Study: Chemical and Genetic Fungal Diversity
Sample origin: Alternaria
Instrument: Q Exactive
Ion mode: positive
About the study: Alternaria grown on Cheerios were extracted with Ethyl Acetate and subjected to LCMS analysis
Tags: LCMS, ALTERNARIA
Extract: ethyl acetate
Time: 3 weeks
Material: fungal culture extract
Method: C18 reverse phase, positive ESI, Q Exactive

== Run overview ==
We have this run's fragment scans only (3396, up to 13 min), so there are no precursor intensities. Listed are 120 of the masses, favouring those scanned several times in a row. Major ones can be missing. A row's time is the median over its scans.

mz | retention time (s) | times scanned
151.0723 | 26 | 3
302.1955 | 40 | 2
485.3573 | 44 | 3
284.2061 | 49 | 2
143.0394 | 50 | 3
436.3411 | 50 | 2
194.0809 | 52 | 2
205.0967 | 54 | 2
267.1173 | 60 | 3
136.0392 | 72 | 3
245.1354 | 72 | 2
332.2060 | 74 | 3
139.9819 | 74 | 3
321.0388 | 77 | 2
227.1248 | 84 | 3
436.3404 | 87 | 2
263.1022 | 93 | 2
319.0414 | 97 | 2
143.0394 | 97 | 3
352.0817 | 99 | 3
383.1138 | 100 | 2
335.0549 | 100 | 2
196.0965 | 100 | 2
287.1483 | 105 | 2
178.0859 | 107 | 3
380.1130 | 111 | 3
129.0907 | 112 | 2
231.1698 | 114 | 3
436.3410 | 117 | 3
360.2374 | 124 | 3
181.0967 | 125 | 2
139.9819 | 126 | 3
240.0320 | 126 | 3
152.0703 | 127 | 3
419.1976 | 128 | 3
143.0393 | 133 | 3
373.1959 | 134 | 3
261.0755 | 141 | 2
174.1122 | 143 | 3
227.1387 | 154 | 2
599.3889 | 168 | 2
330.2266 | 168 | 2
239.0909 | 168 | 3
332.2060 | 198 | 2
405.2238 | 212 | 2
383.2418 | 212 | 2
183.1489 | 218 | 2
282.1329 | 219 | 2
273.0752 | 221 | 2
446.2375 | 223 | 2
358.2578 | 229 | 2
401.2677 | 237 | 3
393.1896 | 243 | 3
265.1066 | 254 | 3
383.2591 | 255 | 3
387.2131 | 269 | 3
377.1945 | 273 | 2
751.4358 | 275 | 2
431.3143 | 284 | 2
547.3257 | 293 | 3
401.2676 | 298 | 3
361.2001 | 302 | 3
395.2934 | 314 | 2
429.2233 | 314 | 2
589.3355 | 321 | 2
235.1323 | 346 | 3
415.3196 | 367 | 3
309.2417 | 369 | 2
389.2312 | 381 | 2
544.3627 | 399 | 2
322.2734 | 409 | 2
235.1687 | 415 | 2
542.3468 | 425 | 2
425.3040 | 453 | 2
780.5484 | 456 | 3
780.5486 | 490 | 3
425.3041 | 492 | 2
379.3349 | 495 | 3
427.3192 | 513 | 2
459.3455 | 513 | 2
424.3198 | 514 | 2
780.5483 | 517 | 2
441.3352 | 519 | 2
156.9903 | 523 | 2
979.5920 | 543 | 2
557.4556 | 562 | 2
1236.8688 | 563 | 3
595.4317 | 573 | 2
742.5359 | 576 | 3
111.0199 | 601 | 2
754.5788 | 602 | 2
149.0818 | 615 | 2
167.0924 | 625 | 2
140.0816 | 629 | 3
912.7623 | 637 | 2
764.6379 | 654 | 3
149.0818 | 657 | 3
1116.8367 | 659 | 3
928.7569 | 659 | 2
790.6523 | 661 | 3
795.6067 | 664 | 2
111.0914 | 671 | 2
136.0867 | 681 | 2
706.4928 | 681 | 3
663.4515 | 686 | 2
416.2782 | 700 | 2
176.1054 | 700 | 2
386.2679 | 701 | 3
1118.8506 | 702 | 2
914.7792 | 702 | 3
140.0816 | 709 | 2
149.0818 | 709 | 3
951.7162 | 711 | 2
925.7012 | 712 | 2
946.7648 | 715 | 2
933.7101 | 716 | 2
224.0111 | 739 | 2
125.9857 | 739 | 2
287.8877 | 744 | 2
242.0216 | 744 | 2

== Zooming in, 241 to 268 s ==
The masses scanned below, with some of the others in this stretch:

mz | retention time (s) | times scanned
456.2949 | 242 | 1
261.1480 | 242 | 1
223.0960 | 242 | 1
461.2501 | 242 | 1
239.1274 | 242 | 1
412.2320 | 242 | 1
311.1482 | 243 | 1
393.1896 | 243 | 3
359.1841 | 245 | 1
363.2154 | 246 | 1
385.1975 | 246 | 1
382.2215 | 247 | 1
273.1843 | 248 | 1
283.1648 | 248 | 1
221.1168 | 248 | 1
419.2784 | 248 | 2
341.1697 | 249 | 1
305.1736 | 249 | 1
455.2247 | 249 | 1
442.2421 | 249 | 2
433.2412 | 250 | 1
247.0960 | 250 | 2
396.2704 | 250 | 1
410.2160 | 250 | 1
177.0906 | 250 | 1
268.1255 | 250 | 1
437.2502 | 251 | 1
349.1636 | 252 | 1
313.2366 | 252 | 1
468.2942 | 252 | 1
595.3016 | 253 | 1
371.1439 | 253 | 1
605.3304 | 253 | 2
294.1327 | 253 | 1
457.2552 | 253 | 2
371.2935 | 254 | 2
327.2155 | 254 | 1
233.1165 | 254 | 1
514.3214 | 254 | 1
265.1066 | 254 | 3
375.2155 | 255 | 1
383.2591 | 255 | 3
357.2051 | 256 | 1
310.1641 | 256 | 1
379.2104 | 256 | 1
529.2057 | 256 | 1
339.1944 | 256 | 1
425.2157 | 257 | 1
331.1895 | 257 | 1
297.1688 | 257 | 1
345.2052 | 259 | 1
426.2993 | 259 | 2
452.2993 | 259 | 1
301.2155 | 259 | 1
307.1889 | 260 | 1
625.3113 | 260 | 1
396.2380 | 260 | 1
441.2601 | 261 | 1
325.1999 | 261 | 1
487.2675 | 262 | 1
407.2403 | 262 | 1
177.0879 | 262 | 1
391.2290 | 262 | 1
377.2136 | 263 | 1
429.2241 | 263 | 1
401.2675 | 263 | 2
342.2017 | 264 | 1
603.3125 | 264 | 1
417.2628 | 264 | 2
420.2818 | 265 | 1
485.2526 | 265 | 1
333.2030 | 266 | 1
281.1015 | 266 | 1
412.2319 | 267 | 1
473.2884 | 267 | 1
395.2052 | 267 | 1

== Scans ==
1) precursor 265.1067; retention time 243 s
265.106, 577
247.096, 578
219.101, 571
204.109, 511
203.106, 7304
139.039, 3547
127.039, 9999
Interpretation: C14H17O5+; most likely C14H16O5 as [M+H]+. No structure assigned. A better scan would help confirm this. (p = 0.85).
Peak assignments:
  127.039 = C6H7O3+
  139.039 = C7H7O3+
  203.106 = C13H15O2+ (loss of CH2O3)
  219.101 = C13H15O3+ (loss of CH2O2)
  247.096 = C14H15O4+ (loss of H2O)
  265.106 = C14H17O5+ (precursor)

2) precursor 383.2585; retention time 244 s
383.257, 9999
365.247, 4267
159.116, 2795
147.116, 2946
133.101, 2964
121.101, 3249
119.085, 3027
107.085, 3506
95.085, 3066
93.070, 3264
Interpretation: Low-mass fragments fit 159.116 C12H15+, 147.116 C11H15+, 119.085 C9H11+, 107.085 C8H11+, 95.085 C7H11+, 93.070 C7H9+.

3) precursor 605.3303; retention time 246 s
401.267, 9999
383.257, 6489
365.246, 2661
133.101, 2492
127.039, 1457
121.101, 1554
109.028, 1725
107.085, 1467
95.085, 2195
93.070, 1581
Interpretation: C33H49O10+; most likely C33H48O10 as [M+H]+. No structure assigned. (p = 0.98).
Peak assignments:
  93.070 = C7H9+
  95.085 = C7H11+
  107.085 = C8H11+
  109.028 = C6H5O2+
  127.039 = C6H7O3+
  365.246 = C25H33O2+
  383.257 = C25H35O3+
  401.267 = C25H37O4+

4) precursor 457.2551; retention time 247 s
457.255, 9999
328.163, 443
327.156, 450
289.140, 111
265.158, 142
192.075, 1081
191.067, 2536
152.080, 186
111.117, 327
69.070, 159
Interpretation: C25H38NaO6+; most likely C25H38O6 as [M+Na]+. No structure assigned. (p = 0.81).
Peak assignments:
  69.070 = C5H9+
  111.117 = C8H15+
  191.067 = C9H12NaO3+
  289.140 = C15H22NaO4+
  327.156 = C18H24NaO4+
  328.163 = C18H25NaO4+•
  457.255 = C25H38NaO6+ (precursor)

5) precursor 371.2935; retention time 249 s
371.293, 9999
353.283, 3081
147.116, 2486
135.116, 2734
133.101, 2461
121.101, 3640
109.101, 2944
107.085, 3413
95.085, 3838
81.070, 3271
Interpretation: Mass differences fit H2O to 353.283. Low-mass fragments fit 147.116 C11H15+, 135.116 C10H15+, 109.101 C8H13+, 107.085 C8H11+, 95.085 C7H11+, 81.070 C6H9+.

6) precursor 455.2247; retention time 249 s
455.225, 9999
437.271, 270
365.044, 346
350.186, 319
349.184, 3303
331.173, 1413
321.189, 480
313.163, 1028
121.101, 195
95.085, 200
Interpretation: C22H32N4NaO5+; most likely C22H32N4O5 as [M+Na]+. No structure assigned. (p = 0.79).
Structure candidates for C22H32N4O5 [M+Na]+, most likely first:
  0.51 CC(C)CC1NC(=O)C(C)N(C)C(=O)CNC(=O)C(C(O)c2ccccc2)N(C)C1=O
  0.49 other
Peak assignments:
  95.085 = C7H11+
  313.163 = C15H22N4NaO2+
  321.189 = C14H26N4NaO3+
  331.173 = C15H24N4NaO3+
  349.184 = C15H26N4NaO4+
  455.225 = C22H32N4NaO5+ (precursor)

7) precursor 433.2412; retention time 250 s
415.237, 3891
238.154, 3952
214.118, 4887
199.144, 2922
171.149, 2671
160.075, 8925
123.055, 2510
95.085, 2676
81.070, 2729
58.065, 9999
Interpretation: Elutes with scan 6, and together they fit one molecule, C22H32N4O5, as [M+Na]+ there and [M+H]+ here. Going by this scan only: Low-mass fragments fit 171.149 C9H19N2O+, 123.055 C6H7N2O+, 95.085 C7H11+, 81.070 C6H9+, 58.065 C3H8N+.

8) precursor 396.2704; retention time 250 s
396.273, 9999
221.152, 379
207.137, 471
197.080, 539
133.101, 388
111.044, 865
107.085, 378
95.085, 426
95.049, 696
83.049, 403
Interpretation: C20H39NNaO5+; most likely C20H39NO5 as [M+Na]+. No structure assigned. Another ion of the same compound would help confirm this. (p = 0.81).
Peak assignments:
  83.049 = C5H7O+
  95.049 = C6H7O+
  95.085 = C7H11+
  107.085 = C8H11+
  111.044 = C6H7O2+
  197.080 = C10H13O4+
  207.137 = C13H19O2+
  396.273 = C20H39NNaO5+ (precursor)

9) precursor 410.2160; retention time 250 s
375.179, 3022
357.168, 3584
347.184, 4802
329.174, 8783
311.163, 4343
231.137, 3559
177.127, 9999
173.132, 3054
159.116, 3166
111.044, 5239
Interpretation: C21H32NO7+; most likely C21H28O7 as [M+NH4]+. No structure assigned. (p = 1.00).
Peak assignments:
  111.044 = C6H7O2+
  159.116 = C12H15+
  173.132 = C13H17+
  177.127 = C12H17O+
  231.137 = C15H19O2+
  311.163 = C20H23O3+
  329.174 = C20H25O4+
  347.184 = C20H27O5+ (loss of CH5NO2)
  357.168 = C21H25O5+ (loss of 2 H2O + NH3)
  375.179 = C21H27O6+ (loss of H2O + NH3)

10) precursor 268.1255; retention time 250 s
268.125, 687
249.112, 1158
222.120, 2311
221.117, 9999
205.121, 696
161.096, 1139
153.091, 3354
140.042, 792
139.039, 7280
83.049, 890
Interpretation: Ion formula probably C14H19O5+. What was isolated is the M+1 isotope of that ion. (p = 0.54)

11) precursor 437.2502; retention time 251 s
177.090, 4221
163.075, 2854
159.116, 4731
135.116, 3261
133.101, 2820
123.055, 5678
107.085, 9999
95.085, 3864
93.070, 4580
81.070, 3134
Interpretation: Low-mass fragments fit 159.116 C12H15+, 135.116 C10H15+, 123.055 C6H7N2O+, 107.085 C8H11+, 95.085 C7H11+, 93.070 C7H9+, 81.070 C6H9+.

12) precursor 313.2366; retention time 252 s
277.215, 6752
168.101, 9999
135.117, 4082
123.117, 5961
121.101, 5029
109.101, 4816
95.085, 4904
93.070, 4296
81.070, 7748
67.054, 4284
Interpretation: The ion is C18H33O4+. (p = 0.98).
Peak assignments:
  67.054 = C5H7+
  81.070 = C6H9+
  93.070 = C7H9+
  95.085 = C7H11+
  109.101 = C8H13+
  123.117 = C9H15+
  135.117 = C10H15+
  277.215 = C18H29O2+ (loss of 2 H2O)

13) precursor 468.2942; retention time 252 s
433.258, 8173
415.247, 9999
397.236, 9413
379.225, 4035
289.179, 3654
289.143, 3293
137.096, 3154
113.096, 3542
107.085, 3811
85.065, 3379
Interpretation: Ion formula probably C25H42NO7+. (p = 0.87).
Peak assignments:
  85.065 = C5H9O+
  107.085 = C8H11+
  113.096 = C7H13O+
  137.096 = C9H13O+
  289.179 = C18H25O3+
  379.225 = C25H31O3+
  397.236 = C25H33O4+
  415.247 = C25H35O5+ (loss of 2 H2O + NH3)
  433.258 = C25H37O6+ (loss of H2O + NH3)

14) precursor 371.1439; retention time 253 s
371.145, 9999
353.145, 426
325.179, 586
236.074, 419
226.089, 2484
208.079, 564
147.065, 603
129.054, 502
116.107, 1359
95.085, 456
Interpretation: Ion formula probably C19H24NaO6+. A better scan would help confirm this.

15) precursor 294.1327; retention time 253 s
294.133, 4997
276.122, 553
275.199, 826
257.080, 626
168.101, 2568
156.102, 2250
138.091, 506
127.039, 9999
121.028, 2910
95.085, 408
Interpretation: C15H20NO5+; most likely C15H19NO5 as [M+H]+. No structure assigned. (p = 0.92).
Peak assignments:
  95.085 = C7H11+
  121.028 = C7H5O2+
  127.039 = C6H7O3+
  138.091 = C8H12NO+
  156.102 = C8H14NO2+
  168.101 = C9H14NO2+
  276.122 = C15H18NO4+ (loss of H2O)
  294.133 = C15H20NO5+ (precursor)

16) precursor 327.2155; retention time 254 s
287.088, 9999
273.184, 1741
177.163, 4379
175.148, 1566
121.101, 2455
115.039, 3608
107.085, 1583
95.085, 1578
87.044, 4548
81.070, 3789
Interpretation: Ion formula probably C18H31O5+. (p = 0.83).
Peak assignments:
  81.070 = C6H9+
  87.044 = C4H7O2+
  95.085 = C7H11+
  107.085 = C8H11+
  115.039 = C5H7O3+
  175.148 = C13H19+
  177.163 = C13H21+
  273.184 = C18H25O2+ (loss of 3 H2O)

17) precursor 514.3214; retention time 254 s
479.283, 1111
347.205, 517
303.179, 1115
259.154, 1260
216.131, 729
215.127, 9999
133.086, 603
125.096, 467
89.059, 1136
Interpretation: C23H48NO11+; most likely C23H44O11 as [M+NH4]+. No structure assigned. (p = 0.86).
Structure candidates for C23H44O11 [M+NH4]+, most likely first:
  0.15 O=C(O)CCCCCCCC(=O)OCCOCCOCCOCCOCCOCCOCCO (in silico)
  0.07 O=C(CCCCCCCC(=O)OCCOCCOCCOCCO)OCCOCCOCCO (in silico)
  0.78 other
Peak assignments:
  89.059 = C4H9O2+
  125.096 = C8H13O+
  215.127 = C11H19O4+
  259.154 = C13H23O5+
  479.283 = C23H43O10+ (loss of H2O + NH3)

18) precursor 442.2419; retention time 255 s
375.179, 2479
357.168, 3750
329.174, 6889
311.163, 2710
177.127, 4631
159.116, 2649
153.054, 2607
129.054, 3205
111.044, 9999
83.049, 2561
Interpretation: C22H36NO8+; most likely C22H32O8 as [M+NH4]+. No structure assigned. (p = 0.92).
Peak assignments:
  83.049 = C5H7O+
  111.044 = C6H7O2+
  129.054 = C6H9O3+
  153.054 = C8H9O3+
  159.116 = C12H15+
  177.127 = C12H17O+
  311.163 = C20H23O3+
  329.174 = C20H25O4+
  357.168 = C21H25O5+
  375.179 = C21H27O6+

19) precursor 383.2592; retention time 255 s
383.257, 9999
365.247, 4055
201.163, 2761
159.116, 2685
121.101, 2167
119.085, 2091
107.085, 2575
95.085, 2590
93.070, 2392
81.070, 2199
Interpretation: Ion formula probably C25H35O3+. (p = 0.81).
Peak assignments:
  81.070 = C6H9+
  93.070 = C7H9+
  95.085 = C7H11+
  107.085 = C8H11+
  119.085 = C9H11+
  159.116 = C12H15+
  201.163 = C15H21+
  365.247 = C25H33O2+ (loss of H2O)
  383.257 = C25H35O3+ (precursor)

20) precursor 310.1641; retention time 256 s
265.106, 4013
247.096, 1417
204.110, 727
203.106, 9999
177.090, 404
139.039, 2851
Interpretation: C16H24NO5+; most likely C16H20O5 as [M+NH4]+. No structure assigned. (p = 0.86).
Peak assignments:
  139.039 = C7H7O3+
  177.090 = C11H13O2+
  203.106 = C13H15O2+
  247.096 = C14H15O4+
  265.106 = C14H17O5+ (loss of C2H7N)

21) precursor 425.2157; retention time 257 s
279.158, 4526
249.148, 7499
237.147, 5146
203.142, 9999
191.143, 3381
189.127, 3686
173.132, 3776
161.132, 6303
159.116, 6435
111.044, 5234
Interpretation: Ion formula probably C22H33O8+. (p = 0.83).
Peak assignments:
  111.044 = C6H7O2+
  159.116 = C12H15+
  161.132 = C12H17+
  173.132 = C13H17+
  189.127 = C13H17O+
  191.143 = C13H19O+
  203.142 = C14H19O+
  237.147 = C14H21O3+
  249.148 = C15H21O3+
  279.158 = C16H23O4+

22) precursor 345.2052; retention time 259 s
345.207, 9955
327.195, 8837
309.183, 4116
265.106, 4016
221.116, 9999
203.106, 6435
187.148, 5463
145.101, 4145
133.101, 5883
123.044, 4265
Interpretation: The ion is C21H29O4+. (p = 1.00).
Peak assignments:
  123.044 = C7H7O2+
  145.101 = C11H13+
  187.148 = C14H19+
  203.106 = C13H15O2+
  221.116 = C13H17O3+
  309.183 = C21H25O2+ (loss of 2 H2O)
  327.195 = C21H27O3+ (loss of H2O)
  345.207 = C21H29O4+ (precursor)

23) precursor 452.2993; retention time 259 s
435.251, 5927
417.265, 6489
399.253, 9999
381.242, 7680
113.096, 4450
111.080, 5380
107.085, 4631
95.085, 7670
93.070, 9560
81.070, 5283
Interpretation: C25H42NO6+; most likely C25H38O6 as [M+NH4]+. No structure assigned. (p = 0.97).
Peak assignments:
  81.070 = C6H9+
  93.070 = C7H9+
  95.085 = C7H11+
  107.085 = C8H11+
  111.080 = C7H11O+
  113.096 = C7H13O+
  381.242 = C25H33O3+
  399.253 = C25H35O4+ (loss of 2 H2O + NH3)

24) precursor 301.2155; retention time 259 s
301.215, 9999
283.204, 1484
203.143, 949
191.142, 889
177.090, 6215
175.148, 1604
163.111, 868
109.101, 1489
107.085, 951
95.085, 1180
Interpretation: The ion is C20H29O2+. (p = 1.00).
Peak assignments:
  95.085 = C7H11+
  107.085 = C8H11+
  109.101 = C8H13+
  163.111 = C11H15O+
  175.148 = C13H19+
  177.090 = C11H13O2+
  191.142 = C13H19O+
  203.143 = C14H19O+ (loss of C6H10O)
  283.204 = C20H27O+ (loss of H2O)
  301.215 = C20H29O2+ (precursor)

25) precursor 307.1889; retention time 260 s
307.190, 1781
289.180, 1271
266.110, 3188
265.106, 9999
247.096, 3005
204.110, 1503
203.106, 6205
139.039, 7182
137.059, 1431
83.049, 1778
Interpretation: The ion is C18H27O4+. (p = 0.97).
Peak assignments:
  83.049 = C5H7O+
  137.059 = C8H9O2+
  139.039 = C7H7O3+
  203.106 = C13H15O2+
  289.180 = C18H25O3+ (loss of H2O)
  307.190 = C18H27O4+ (precursor)

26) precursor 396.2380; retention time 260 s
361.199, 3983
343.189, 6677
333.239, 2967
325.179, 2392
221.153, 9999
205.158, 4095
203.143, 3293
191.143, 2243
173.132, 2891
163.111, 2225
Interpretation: Low-mass fragments fit 173.132 C13H17+, 163.111 C11H15O+. Tentative formulas, best first: C21H34NO6+, score 0.37.

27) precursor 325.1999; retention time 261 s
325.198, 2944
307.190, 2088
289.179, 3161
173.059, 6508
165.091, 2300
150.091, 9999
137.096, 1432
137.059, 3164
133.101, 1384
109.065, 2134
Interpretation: Mass differences fit H2O to 307.190, 2 H2O to 289.179. Low-mass fragments fit 150.091 C9H12NO+, 137.096 C9H13O+, 109.065 C7H9O+.

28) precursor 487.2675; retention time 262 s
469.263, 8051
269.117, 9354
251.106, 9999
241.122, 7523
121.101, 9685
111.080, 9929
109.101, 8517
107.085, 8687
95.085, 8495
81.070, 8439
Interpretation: Ion formula probably C28H39O7+. (p = 0.84).
Peak assignments:
  81.070 = C6H9+
  95.085 = C7H11+
  107.085 = C8H11+
  109.101 = C8H13+
  111.080 = C7H11O+
  241.122 = C16H17O2+
  251.106 = C17H15O2+
  269.117 = C17H17O3+

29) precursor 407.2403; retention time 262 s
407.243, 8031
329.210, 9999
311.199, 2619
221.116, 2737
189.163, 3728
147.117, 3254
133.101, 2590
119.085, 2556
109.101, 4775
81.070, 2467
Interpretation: C23H35O6+; most likely C23H34O6 as [M+H]+. No structure assigned. (p = 0.93). Class: Prenol lipids.
Peak assignments:
  81.070 = C6H9+
  109.101 = C8H13+
  119.085 = C9H11+
  147.117 = C11H15+
  189.163 = C14H21+
  221.116 = C13H17O3+
  311.199 = C21H27O2+
  329.210 = C21H29O3+ (loss of C2H6O3)
  407.243 = C23H35O6+ (precursor)

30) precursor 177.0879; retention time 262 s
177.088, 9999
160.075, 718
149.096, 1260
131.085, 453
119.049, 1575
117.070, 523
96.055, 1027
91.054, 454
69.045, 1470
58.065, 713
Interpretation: Ion formula probably C7H9N6+. A better scan would help confirm this.

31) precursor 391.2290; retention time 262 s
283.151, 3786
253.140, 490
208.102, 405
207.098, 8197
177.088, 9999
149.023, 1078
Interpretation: [M+H]+, C15H30N6O6, COCN(COC)c1nc(N(COC)COC)nc(N(COC)COC)n1, Hexa(methoxymethyl)melamine [level 2]. Class: Organic nitrogen compounds / Organonitrogen compounds.
Peak assignments:
  177.088 = C7H9N6+
  207.098 = C8H11N6O+

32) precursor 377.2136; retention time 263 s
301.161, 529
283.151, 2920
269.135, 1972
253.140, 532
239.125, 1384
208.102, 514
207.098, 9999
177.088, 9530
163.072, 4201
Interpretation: [M+H]+ of C14H28N6O6; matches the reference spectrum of COCN(CO)c1nc(N(COC)COC)nc(N(COC)COC)n1.
Peak assignments:
  163.072 = C6H7N6+
  177.088 = C7H9N6+
  207.098 = C8H11N6O+
  283.151 = C11H19N6O3+
  301.161 = C11H21N6O4+ (loss of C3H8O2)

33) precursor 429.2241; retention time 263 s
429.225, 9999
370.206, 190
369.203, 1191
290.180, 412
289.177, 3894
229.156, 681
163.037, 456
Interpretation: C23H34NaO6+; most likely C23H34O6 as [M+Na]+. No structure assigned. (p = 0.89).
Peak assignments:
  163.037 = C7H8NaO3+
  229.156 = C14H22NaO+
  289.177 = C16H26NaO3+
  369.203 = C21H30NaO4+ (loss of C2H4O2)
  429.225 = C23H34NaO6+ (precursor)

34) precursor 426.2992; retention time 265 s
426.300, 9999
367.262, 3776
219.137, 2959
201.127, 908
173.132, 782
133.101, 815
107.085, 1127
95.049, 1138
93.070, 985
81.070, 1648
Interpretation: The ion is C27H40NO3+. (p = 0.98).
Peak assignments:
  81.070 = C6H9+
  93.070 = C7H9+
  95.049 = C6H7O+
  107.085 = C8H11+
  173.132 = C13H17+
  201.127 = C14H17O+
  219.137 = C14H19O2+
  367.262 = C25H35O2+ (loss of C2H5NO)
  426.300 = C27H40NO3+ (precursor)

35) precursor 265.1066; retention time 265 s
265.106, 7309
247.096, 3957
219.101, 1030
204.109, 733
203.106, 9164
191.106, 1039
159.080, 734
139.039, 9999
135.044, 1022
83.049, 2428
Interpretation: The ion is C14H17O5+. (p = 1.00).
Peak assignments:
  83.049 = C5H7O+
  135.044 = C8H7O2+
  139.039 = C7H7O3+
  159.080 = C11H11O+
  191.106 = C12H15O2+ (loss of C2H2O3)
  203.106 = C13H15O2+ (loss of CH2O3)
  219.101 = C13H15O3+ (loss of CH2O2)
  247.096 = C14H15O4+ (loss of H2O)
  265.106 = C14H17O5+ (precursor)

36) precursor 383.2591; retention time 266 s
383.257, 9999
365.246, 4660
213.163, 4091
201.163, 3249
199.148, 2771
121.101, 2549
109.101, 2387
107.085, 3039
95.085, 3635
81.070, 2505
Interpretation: Ion formula probably C25H35O3+. (p = 0.81).
Peak assignments:
  81.070 = C6H9+
  95.085 = C7H11+
  107.085 = C8H11+
  109.101 = C8H13+
  199.148 = C15H19+
  201.163 = C15H21+
  213.163 = C16H21+
  365.246 = C25H33O2+ (loss of H2O)
  383.257 = C25H35O3+ (precursor)

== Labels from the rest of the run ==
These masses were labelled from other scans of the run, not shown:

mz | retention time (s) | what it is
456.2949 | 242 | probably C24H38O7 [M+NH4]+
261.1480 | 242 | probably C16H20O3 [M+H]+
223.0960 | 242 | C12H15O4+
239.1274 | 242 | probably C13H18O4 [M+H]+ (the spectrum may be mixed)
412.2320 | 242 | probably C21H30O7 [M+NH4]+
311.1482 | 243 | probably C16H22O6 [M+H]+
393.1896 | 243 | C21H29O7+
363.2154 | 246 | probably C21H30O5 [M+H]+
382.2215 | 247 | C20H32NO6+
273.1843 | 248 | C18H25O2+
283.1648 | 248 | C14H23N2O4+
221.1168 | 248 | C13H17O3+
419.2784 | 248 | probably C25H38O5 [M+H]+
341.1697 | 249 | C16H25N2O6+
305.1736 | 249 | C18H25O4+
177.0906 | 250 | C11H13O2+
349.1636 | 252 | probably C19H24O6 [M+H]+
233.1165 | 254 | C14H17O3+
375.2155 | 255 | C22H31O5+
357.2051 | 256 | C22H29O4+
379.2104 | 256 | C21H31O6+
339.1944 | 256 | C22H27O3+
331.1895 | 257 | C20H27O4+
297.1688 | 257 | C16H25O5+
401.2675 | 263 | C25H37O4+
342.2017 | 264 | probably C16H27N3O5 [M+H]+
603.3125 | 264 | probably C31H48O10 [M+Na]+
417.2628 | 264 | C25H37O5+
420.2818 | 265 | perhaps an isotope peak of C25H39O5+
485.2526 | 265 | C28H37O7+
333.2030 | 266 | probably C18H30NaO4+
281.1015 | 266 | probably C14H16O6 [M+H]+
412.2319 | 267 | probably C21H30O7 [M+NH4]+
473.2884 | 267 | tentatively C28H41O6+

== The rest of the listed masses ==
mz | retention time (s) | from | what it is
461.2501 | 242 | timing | probably [M+Na]+ of the molecule that gives 456.2949 (C24H38O7)
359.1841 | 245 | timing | probably [M+H-2H2O]+ of the molecule that gives 412.2320 (C21H30O7)
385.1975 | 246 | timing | probably [M+Na]+ of the molecule that gives 363.2154 (C21H30O5)
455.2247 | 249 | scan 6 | probably C22H32N4O5 [M+Na]+
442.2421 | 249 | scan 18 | probably C22H32O8 [M+NH4]+
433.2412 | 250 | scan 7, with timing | probably [M+H]+ of the molecule that gives 455.2247 (C22H32N4O5)
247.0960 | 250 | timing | probably [M+H-H2O]+ of the molecule that gives 265.1066 (C14H16O5)
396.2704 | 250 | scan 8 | probably C20H39NO5 [M+Na]+
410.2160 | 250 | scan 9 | probably C21H28O7 [M+NH4]+
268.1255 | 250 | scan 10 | perhaps an isotope peak of C14H19O5+
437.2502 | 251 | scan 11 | no label
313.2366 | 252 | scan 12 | C18H33O4+
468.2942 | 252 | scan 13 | tentatively C25H42NO7+
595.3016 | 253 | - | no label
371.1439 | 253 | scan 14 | tentatively C19H24NaO6+
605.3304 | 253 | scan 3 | probably C33H48O10 [M+H]+
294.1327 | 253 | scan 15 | probably C15H19NO5 [M+H]+
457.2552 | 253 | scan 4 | probably C25H38O6 [M+Na]+
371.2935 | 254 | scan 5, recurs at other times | no label (perhaps background, or a peak's tail)
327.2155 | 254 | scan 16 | tentatively C18H31O5+
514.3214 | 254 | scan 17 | probably C23H44O11 [M+NH4]+
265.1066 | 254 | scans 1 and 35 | probably C14H16O5 [M+H]+
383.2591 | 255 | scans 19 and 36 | tentatively C25H35O3+
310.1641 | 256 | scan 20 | probably C16H20O5 [M+NH4]+
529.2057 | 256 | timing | probably [2M+H]+ of the molecule that gives 265.1066 (C14H16O5)
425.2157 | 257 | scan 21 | tentatively C22H33O8+
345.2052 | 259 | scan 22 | C21H29O4+
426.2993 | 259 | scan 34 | C27H40NO3+
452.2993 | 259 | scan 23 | probably C25H38O6 [M+NH4]+
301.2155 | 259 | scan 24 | C20H29O2+
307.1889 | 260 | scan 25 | C18H27O4+
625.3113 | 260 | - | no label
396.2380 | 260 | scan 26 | no label
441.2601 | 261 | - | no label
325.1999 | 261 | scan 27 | no label
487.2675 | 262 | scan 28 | tentatively C28H39O7+
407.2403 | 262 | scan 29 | probably C23H34O6 [M+H]+
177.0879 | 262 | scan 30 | tentatively C7H9N6+
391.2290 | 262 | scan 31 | putatively Hexa(methoxymethyl)melamine, C15H30N6O6 [M+H]+, usually a lab contaminant
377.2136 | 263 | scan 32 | putatively COCN(CO)c1nc(N(COC)COC)nc(N(COC)COC)n1, C14H28N6O6 [M+H]+, usually a lab contaminant
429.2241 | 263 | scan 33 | probably C23H34O6 [M+Na]+
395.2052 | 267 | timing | probably [M+H]+ of the molecule that gives 412.2319 (C21H30O7)

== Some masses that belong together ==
- At 242 s, 2 masses probably come from one molecule, C24H38O7: 456.2949 [M+NH4]+ and 461.2501 [M+Na]+.
- At 242 s, 2 masses probably come from one molecule, C21H30O7: 412.2320 [M+NH4]+ and 359.1841 [M+H-2H2O]+.
- At 246 s, 2 masses probably come from one molecule, C21H30O5: 363.2154 [M+H]+ and 385.1975 [M+Na]+.
- At 249 s, 2 masses probably come from one molecule, C22H32N4O5: 455.2247 [M+Na]+ and 433.2412 [M+H]+.
- At 254 s, 3 masses probably come from one molecule, C14H16O5: 265.1066 [M+H]+, 247.0960 [M+H-H2O]+ and 529.2057 [2M+H]+.
- At 267 s, 2 masses probably come from one molecule, C21H30O7: 412.2319 [M+NH4]+ and 395.2052 [M+H]+.